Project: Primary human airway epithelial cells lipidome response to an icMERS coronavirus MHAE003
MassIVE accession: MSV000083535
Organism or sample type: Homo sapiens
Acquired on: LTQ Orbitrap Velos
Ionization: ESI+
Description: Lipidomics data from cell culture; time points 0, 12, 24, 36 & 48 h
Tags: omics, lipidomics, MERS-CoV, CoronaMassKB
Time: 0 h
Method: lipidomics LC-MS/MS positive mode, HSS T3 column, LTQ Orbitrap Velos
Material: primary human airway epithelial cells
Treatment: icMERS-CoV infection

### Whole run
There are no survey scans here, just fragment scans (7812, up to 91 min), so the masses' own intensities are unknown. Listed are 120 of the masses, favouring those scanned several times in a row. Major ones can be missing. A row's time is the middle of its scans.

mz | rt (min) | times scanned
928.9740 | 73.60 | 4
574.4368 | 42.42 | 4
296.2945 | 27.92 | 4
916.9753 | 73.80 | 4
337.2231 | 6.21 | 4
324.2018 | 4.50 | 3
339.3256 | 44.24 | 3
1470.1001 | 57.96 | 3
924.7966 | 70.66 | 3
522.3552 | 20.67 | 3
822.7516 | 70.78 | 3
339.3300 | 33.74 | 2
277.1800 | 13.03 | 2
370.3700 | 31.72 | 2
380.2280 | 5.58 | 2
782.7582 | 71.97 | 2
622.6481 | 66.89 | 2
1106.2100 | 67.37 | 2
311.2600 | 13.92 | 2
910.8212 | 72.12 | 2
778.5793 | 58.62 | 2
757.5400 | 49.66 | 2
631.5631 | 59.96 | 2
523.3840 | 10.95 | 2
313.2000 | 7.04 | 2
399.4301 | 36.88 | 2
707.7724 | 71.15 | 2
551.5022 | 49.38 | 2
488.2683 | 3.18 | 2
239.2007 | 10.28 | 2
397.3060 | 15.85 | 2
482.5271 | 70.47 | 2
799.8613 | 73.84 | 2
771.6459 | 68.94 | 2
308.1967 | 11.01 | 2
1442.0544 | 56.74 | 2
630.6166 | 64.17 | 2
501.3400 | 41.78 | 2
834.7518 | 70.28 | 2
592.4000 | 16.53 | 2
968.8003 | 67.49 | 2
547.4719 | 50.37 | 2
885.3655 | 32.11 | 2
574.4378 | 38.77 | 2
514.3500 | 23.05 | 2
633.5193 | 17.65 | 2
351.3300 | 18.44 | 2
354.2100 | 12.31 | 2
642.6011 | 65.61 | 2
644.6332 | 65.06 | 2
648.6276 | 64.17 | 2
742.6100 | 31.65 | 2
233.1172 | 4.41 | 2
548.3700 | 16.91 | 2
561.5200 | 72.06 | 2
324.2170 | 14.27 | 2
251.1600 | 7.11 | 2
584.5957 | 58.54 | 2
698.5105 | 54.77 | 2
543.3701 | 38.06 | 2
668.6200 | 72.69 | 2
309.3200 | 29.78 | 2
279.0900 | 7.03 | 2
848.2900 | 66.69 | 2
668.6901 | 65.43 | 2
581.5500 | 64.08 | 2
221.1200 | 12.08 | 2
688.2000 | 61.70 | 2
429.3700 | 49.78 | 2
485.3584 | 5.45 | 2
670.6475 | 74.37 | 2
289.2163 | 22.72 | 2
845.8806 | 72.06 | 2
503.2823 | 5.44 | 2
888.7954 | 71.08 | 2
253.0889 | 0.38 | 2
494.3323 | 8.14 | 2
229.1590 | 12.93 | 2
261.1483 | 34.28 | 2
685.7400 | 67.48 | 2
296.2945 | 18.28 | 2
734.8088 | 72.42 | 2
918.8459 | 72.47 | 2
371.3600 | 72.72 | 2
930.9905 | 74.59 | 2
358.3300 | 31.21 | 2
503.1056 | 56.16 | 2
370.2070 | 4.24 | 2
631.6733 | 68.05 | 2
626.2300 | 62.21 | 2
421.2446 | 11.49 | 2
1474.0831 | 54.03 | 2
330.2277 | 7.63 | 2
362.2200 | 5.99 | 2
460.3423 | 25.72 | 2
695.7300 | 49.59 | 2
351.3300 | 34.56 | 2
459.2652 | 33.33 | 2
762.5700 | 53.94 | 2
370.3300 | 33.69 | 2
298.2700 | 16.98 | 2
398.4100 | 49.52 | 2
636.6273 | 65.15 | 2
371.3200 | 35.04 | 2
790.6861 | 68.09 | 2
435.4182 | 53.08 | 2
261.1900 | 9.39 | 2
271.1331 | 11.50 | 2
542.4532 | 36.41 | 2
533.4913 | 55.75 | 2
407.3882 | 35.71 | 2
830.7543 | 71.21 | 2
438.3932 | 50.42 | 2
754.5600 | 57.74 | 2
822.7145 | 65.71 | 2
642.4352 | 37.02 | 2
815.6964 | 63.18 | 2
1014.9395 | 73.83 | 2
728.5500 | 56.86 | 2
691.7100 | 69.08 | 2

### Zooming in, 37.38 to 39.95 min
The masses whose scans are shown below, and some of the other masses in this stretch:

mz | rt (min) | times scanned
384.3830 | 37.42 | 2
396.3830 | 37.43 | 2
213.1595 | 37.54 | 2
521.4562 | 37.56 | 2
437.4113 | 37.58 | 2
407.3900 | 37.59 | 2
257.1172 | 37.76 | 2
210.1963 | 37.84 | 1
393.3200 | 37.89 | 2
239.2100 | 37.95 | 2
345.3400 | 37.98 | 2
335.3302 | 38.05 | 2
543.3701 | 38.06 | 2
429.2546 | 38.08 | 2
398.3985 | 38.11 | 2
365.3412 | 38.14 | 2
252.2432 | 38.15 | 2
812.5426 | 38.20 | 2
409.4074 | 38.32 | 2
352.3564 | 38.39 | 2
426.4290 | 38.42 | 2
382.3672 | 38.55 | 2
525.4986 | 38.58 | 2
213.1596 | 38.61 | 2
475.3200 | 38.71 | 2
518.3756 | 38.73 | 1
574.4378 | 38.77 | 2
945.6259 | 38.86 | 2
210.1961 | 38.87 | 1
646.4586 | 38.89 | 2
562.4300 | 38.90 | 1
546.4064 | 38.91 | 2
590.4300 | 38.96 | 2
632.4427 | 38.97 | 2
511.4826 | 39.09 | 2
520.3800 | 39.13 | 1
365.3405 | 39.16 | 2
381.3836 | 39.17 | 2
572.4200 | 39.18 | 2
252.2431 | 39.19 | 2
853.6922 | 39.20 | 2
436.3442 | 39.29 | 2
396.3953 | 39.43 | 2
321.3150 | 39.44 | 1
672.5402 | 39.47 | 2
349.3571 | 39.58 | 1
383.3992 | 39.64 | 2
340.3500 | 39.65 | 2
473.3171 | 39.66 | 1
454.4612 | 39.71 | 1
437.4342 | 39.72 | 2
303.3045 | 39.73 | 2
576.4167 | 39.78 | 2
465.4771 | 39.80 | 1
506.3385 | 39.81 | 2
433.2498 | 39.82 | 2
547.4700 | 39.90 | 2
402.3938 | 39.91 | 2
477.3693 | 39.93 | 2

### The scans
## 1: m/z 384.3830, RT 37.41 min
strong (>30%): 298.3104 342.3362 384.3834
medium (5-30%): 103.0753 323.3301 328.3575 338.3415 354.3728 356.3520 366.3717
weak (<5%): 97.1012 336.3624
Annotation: Ion formula probably C24H50NO2+.
Annotated peaks: 97.1012 C7H13+; 103.0753 C5H11O2+; 298.3104 C19H40NO+ (loss of C5H10O); 323.3301 C22H43O+ (loss of C2H7NO); 328.3575 C21H46NO+ (loss of C3H4O); 336.3624 C23H46N+ (loss of CH4O2); 338.3415 C22H44NO+ (loss of C2H6O); 342.3362 C21H44NO2+ (loss of C3H6); 354.3728 C23H48NO+ (loss of CH2O); 356.3520 C22H46NO2+ (loss of C2H4); 366.3717 C24H48NO+ (loss of H2O); 384.3834 precursor

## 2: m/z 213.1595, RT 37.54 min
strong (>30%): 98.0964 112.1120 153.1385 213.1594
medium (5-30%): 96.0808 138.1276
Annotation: Ion C11H21N2O2+, likely [M+H]+ of C11H20N2O2; structure open.
Annotated peaks: 96.0808 C6H10N+; 98.0964 C6H12N+; 112.1120 C7H14N+; 138.1276 C9H16N+ (loss of C2H5NO2); 153.1385 C9H17N2+ (loss of C2H4O2); 213.1594 precursor

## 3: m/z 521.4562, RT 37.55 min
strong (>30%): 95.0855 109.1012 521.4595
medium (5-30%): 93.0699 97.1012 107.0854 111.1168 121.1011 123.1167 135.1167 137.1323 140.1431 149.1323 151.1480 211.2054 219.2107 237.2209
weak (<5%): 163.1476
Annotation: Ion C33H61O4+, likely [M+H-H2O]+ of C33H62O5; structure open. Likely class: Glycerolipids.
Annotated peaks: 93.0699 C7H9+; 95.0855 C7H11+; 97.1012 C7H13+; 107.0854 C8H11+; 109.1012 C8H13+; 111.1168 C8H15+; 121.1011 C9H13+; 123.1167 C9H15+; 135.1167 C10H15+; 137.1323 C10H17+; 149.1323 C11H17+; 151.1480 C11H19+; 163.1476 C12H19+; 211.2054 C14H27O+; 219.2107 C16H27+; 237.2209 C16H29O+; 521.4595 precursor

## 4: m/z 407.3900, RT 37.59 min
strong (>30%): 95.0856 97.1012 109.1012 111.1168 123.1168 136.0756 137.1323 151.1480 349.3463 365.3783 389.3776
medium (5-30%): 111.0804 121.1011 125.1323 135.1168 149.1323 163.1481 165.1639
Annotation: Ion C27H51O2+, likely [M+H]+ of C27H50O2; structure open.
Annotated peaks: 95.0856 C7H11+; 97.1012 C7H13+; 109.1012 C8H13+; 111.0804 C7H11O+; 111.1168 C8H15+; 121.1011 C9H13+; 123.1168 C9H15+; 125.1323 C9H17+; 135.1168 C10H15+; 137.1323 C10H17+; 149.1323 C11H17+; 151.1480 C11H19+; 163.1481 C12H19+; 165.1639 C12H21+; 349.3463 C24H45O+ (loss of C3H6O); 365.3783 C25H49O+ (loss of C2H2O); 389.3776 C27H49O+ (loss of H2O)

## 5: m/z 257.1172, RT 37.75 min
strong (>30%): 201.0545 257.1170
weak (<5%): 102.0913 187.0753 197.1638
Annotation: Ion formula probably C16H17O3+.
Annotated peaks: 187.0753 C12H11O2+ (loss of C4H6O); 201.0545 C12H9O3+ (loss of C4H8); 257.1170 precursor

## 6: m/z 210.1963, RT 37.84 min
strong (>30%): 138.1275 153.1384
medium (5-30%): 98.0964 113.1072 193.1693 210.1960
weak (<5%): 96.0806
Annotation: Ion C12H24N3+, likely [M+H]+ of C12H23N3; structure open.
Annotated peaks: 96.0806 C6H10N+; 98.0964 C6H12N+; 113.1072 C6H13N2+ (loss of C6H11N); 138.1275 C9H16N+ (loss of C3H8N2); 153.1384 C9H17N2+ (loss of C3H7N); 193.1693 C12H21N2+ (loss of NH3); 210.1960 precursor

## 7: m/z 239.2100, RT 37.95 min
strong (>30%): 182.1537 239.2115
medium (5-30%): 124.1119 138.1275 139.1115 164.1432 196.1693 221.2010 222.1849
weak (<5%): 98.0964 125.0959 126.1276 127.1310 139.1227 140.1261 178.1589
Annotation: The ion is C14H27N2O+.
Annotated peaks: 98.0964 C6H12N+; 124.1119 C8H14N+; 125.0959 C8H13O+; 126.1276 C8H16N+; 138.1275 C9H16N+; 139.1115 C9H15O+; 139.1227 C8H15N2+; 164.1432 C11H18N+ (loss of C3H9NO); 178.1589 C12H20N+ (loss of C2H7NO); 182.1537 C11H20NO+ (loss of C3H7N); 196.1693 C12H22NO+ (loss of C2H5N); 221.2010 C14H25N2+ (loss of H2O); 222.1849 C14H24NO+ (loss of NH3); 239.2115 precursor

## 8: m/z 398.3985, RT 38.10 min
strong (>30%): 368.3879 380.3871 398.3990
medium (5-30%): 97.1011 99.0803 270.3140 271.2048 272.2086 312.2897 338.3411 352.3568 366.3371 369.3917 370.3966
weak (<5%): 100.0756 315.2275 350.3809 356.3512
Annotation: Ion formula probably C25H52NO2+.
Annotated peaks: 97.1011 C7H13+; 99.0803 C6H11O+; 100.0756 C5H10NO+; 270.3140 C18H40N+; 312.2897 C19H38NO2+ (loss of C6H14); 338.3411 C22H44NO+ (loss of C3H8O); 352.3568 C23H46NO+ (loss of C2H6O); 356.3512 C22H46NO2+ (loss of C3H6); 368.3879 C24H50NO+ (loss of CH2O); 380.3871 C25H50NO+ (loss of H2O); 398.3990 precursor

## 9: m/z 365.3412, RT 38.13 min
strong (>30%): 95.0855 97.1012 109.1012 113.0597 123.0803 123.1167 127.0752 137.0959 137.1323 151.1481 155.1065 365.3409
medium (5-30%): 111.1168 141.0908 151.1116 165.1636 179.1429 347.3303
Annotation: The ion is C24H45O2+.
Annotated peaks: 95.0855 C7H11+; 97.1012 C7H13+; 109.1012 C8H13+; 111.1168 C8H15+; 113.0597 C6H9O2+; 123.0803 C8H11O+; 123.1167 C9H15+; 127.0752 C7H11O2+; 137.0959 C9H13O+; 137.1323 C10H17+; 141.0908 C8H13O2+; 151.1116 C10H15O+; 151.1481 C11H19+; 155.1065 C9H15O2+; 165.1636 C12H21+; 179.1429 C12H19O+; 347.3303 C24H43O+ (loss of H2O); 365.3409 precursor

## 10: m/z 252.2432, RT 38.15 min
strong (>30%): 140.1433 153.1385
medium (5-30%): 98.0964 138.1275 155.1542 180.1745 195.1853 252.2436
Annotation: Ion C15H30N3+, likely [M+H]+ of C15H29N3; structure open.
Annotated peaks: 98.0964 C6H12N+; 138.1275 C9H16N+; 140.1433 C9H18N+; 153.1385 C9H17N2+ (loss of C6H13N); 155.1542 C9H19N2+ (loss of C6H11N); 180.1745 C12H22N+ (loss of C3H8N2); 195.1853 C12H23N2+ (loss of C3H7N); 252.2436 precursor

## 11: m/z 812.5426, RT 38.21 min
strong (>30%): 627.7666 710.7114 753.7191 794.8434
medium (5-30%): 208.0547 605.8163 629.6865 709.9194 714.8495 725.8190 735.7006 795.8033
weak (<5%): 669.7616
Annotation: Ion formula probably C44H79NO10P+. Much of the strong signal is not assigned to this ion.

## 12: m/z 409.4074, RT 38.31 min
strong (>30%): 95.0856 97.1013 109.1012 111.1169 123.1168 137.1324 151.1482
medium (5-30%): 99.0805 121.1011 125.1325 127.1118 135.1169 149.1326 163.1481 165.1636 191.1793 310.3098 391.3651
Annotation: By mass alone: 165.1636 C12H21+, 163.1481 C12H19+, 151.1482 C11H19+, 149.1326 C11H17+, 137.1324 C10H17+, 135.1169 C10H15+, 125.1325 C9H17+, 123.1168 C9H15+, 121.1011 C9H13+, 111.1169 C8H15+, 109.1012 C8H13+, 97.1013 C7H13+, 95.0856 C7H11+.

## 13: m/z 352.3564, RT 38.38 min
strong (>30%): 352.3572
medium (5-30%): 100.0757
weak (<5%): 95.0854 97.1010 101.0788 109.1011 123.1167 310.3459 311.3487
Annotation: The ion is C23H46NO+.
Structure candidates for C23H46NO [M]+, most likely first: CCCCCCCCCCCCCCCCCC[N+]1(C)CCCC1=O (in silico): 13%; dimethyl-octadecyl-prop-2-enoylazanium, C=CC(=O)[N+](C)(C)CCCCCCCCCCCCCCCCCC: 5%; something else: 82%
Annotated peaks: 95.0854 C7H11+; 97.1010 C7H13+; 100.0757 C5H10NO+; 109.1011 C8H13+; 123.1167 C9H15+; 310.3459 C21H44N+ (loss of C2H2O); 352.3572 precursor

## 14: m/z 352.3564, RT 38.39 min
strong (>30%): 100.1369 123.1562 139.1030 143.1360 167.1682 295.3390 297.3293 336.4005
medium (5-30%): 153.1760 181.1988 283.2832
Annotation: The ion is C23H46NO+. A better scan would help confirm this. Much of the strong signal is not assigned to this ion.

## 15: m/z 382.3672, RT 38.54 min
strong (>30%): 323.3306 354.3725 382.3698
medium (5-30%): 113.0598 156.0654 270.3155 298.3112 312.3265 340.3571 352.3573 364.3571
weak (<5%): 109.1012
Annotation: Ion C24H48NO2+, likely [M+H]+ of C24H47NO2; structure open.
Annotated peaks: 109.1012 C8H13+; 113.0598 C6H9O2+; 270.3155 C18H40N+; 298.3112 C19H40NO+ (loss of C5H8O); 312.3265 C20H42NO+ (loss of C4H6O); 323.3306 C22H43O+ (loss of C2H5NO); 340.3571 C22H46NO+ (loss of C2H2O); 352.3573 C23H46NO+ (loss of CH2O); 354.3725 C23H48NO+ (loss of CO); 364.3571 C24H46NO+ (loss of H2O); 382.3698 precursor

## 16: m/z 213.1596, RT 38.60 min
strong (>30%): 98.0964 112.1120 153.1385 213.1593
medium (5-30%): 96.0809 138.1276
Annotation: Ion C11H21N2O2+, likely [M+H]+ of C11H20N2O2; structure open.
Annotated peaks: 96.0809 C6H10N+; 98.0964 C6H12N+; 112.1120 C7H14N+; 138.1276 C9H16N+ (loss of C2H5NO2); 153.1385 C9H17N2+ (loss of C2H4O2); 213.1593 precursor

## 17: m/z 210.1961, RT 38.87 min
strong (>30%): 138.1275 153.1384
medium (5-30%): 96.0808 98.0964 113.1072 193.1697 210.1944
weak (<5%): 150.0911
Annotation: Ion C12H24N3+, likely [M+H]+ of C12H23N3; structure open.
Annotated peaks: 96.0808 C6H10N+; 98.0964 C6H12N+; 113.1072 C6H13N2+ (loss of C6H11N); 138.1275 C9H16N+ (loss of C3H8N2); 153.1384 C9H17N2+ (loss of C3H7N); 193.1697 C12H21N2+ (loss of NH3); 210.1944 precursor

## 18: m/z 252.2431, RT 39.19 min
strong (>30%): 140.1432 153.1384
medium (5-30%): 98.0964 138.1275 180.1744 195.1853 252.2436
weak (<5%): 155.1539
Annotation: Ion C15H30N3+, likely [M+H]+ of C15H29N3; structure open.
Annotated peaks: 98.0964 C6H12N+; 138.1275 C9H16N+; 140.1432 C9H18N+; 153.1384 C9H17N2+ (loss of C6H13N); 155.1539 C9H19N2+ (loss of C6H11N); 180.1744 C12H22N+ (loss of C3H8N2); 195.1853 C12H23N2+ (loss of C3H7N); 252.2436 precursor

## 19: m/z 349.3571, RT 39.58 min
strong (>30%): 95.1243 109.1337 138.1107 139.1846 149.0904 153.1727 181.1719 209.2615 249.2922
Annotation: Ion formula probably C23H45N2+. A better scan would help confirm this. Much of the strong signal is not assigned to this ion.

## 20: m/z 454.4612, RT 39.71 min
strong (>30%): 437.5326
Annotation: Ion formula probably C29H60NO2+. Much of the strong signal is not assigned to this ion.

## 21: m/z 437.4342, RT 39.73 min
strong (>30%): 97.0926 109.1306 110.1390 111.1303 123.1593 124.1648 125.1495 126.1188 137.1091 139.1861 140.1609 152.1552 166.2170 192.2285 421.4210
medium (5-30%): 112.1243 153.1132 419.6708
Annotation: Ion formula probably C29H57O2+. A better scan would help confirm this. Much of the strong signal is not assigned to this ion.

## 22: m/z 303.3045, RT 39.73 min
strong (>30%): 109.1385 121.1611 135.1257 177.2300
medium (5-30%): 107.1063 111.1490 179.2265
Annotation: The ion is C22H39+. A better scan would help confirm this. Much of the strong signal is not assigned to this ion.

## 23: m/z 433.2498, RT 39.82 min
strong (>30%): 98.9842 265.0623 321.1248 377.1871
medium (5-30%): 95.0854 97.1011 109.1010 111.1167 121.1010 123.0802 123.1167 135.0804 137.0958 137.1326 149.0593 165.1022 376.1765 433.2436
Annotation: Ion C25H38O4P+, likely [M+H]+ of C25H37O4P; structure open.
Annotated peaks: 95.0854 C7H11+; 97.1011 C7H13+; 98.9842 H4O4P+; 109.1010 C8H13+; 111.1167 C8H15+; 121.1010 C9H13+; 123.0802 C8H11O+; 123.1167 C9H15+; 135.0804 C9H11O+; 137.0958 C9H13O+; 137.1326 C10H17+; 265.0623 C13H14O4P+; 321.1248 C17H22O4P+; 377.1871 C21H30O4P+ (loss of C4H8)

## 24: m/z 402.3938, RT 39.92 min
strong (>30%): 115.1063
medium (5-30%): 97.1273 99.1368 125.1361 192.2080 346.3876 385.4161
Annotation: Ion formula probably C24H52NO3+. A better scan would help confirm this. Much of the strong signal is not assigned to this ion.

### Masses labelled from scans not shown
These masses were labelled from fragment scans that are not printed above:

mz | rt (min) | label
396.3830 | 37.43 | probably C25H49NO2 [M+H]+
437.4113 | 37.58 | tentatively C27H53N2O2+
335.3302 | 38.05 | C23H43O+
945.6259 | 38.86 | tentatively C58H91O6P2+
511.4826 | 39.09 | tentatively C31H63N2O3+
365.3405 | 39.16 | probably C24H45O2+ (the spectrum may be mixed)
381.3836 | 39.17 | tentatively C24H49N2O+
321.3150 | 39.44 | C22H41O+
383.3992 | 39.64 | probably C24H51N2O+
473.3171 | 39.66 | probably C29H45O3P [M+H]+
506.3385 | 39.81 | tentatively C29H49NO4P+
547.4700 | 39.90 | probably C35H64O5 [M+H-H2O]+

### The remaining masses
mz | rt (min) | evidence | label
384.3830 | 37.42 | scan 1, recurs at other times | tentatively C24H50NO2+ (perhaps background, or a peak's tail)
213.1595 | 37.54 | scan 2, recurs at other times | probably C11H20N2O2 [M+H]+ (perhaps background, or a peak's tail)
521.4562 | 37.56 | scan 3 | probably C33H62O5 [M+H-H2O]+
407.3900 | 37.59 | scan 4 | probably C27H50O2 [M+H]+
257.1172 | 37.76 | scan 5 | tentatively C16H17O3+
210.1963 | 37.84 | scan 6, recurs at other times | probably C12H23N3 [M+H]+ (perhaps background, or a peak's tail)
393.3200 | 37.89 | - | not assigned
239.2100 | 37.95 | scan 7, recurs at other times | C14H27N2O+ (perhaps background, or a peak's tail)
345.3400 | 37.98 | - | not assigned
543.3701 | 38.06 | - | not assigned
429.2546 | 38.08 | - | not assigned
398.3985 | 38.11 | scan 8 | tentatively C25H52NO2+
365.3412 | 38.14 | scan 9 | C24H45O2+
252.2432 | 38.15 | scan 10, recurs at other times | probably C15H29N3 [M+H]+ (perhaps background, or a peak's tail)
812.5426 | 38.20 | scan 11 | tentatively C44H79NO10P+ (the spectrum may be mixed)
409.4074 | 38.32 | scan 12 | not assigned
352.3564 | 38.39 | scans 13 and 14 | C23H46NO+
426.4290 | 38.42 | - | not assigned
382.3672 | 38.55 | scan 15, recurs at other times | probably C24H47NO2 [M+H]+ (perhaps background, or a peak's tail)
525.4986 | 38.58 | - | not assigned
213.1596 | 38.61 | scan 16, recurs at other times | probably C11H20N2O2 [M+H]+ (perhaps background, or a peak's tail)
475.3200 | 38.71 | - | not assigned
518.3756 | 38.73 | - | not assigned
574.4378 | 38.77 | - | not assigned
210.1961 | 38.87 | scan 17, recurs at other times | probably C12H23N3 [M+H]+ (perhaps background, or a peak's tail)
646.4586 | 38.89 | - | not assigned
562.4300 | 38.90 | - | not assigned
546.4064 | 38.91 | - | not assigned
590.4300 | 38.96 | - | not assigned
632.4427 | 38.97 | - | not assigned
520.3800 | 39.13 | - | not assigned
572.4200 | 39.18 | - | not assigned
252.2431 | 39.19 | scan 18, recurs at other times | probably C15H29N3 [M+H]+ (perhaps background, or a peak's tail)
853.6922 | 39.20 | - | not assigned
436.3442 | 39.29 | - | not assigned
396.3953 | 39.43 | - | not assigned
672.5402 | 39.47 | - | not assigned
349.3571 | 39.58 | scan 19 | tentatively C23H45N2+ (the spectrum may be mixed)
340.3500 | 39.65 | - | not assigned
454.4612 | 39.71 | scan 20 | tentatively C29H60NO2+ (the spectrum may be mixed)
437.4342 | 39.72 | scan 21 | tentatively C29H57O2+ (the spectrum may be mixed)
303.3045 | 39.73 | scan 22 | probably C22H39+ (the spectrum may be mixed)
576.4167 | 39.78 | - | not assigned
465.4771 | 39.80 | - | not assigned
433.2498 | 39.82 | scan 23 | probably C25H37O4P [M+H]+
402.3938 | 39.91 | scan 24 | tentatively C24H52NO3+ (the spectrum may be mixed)
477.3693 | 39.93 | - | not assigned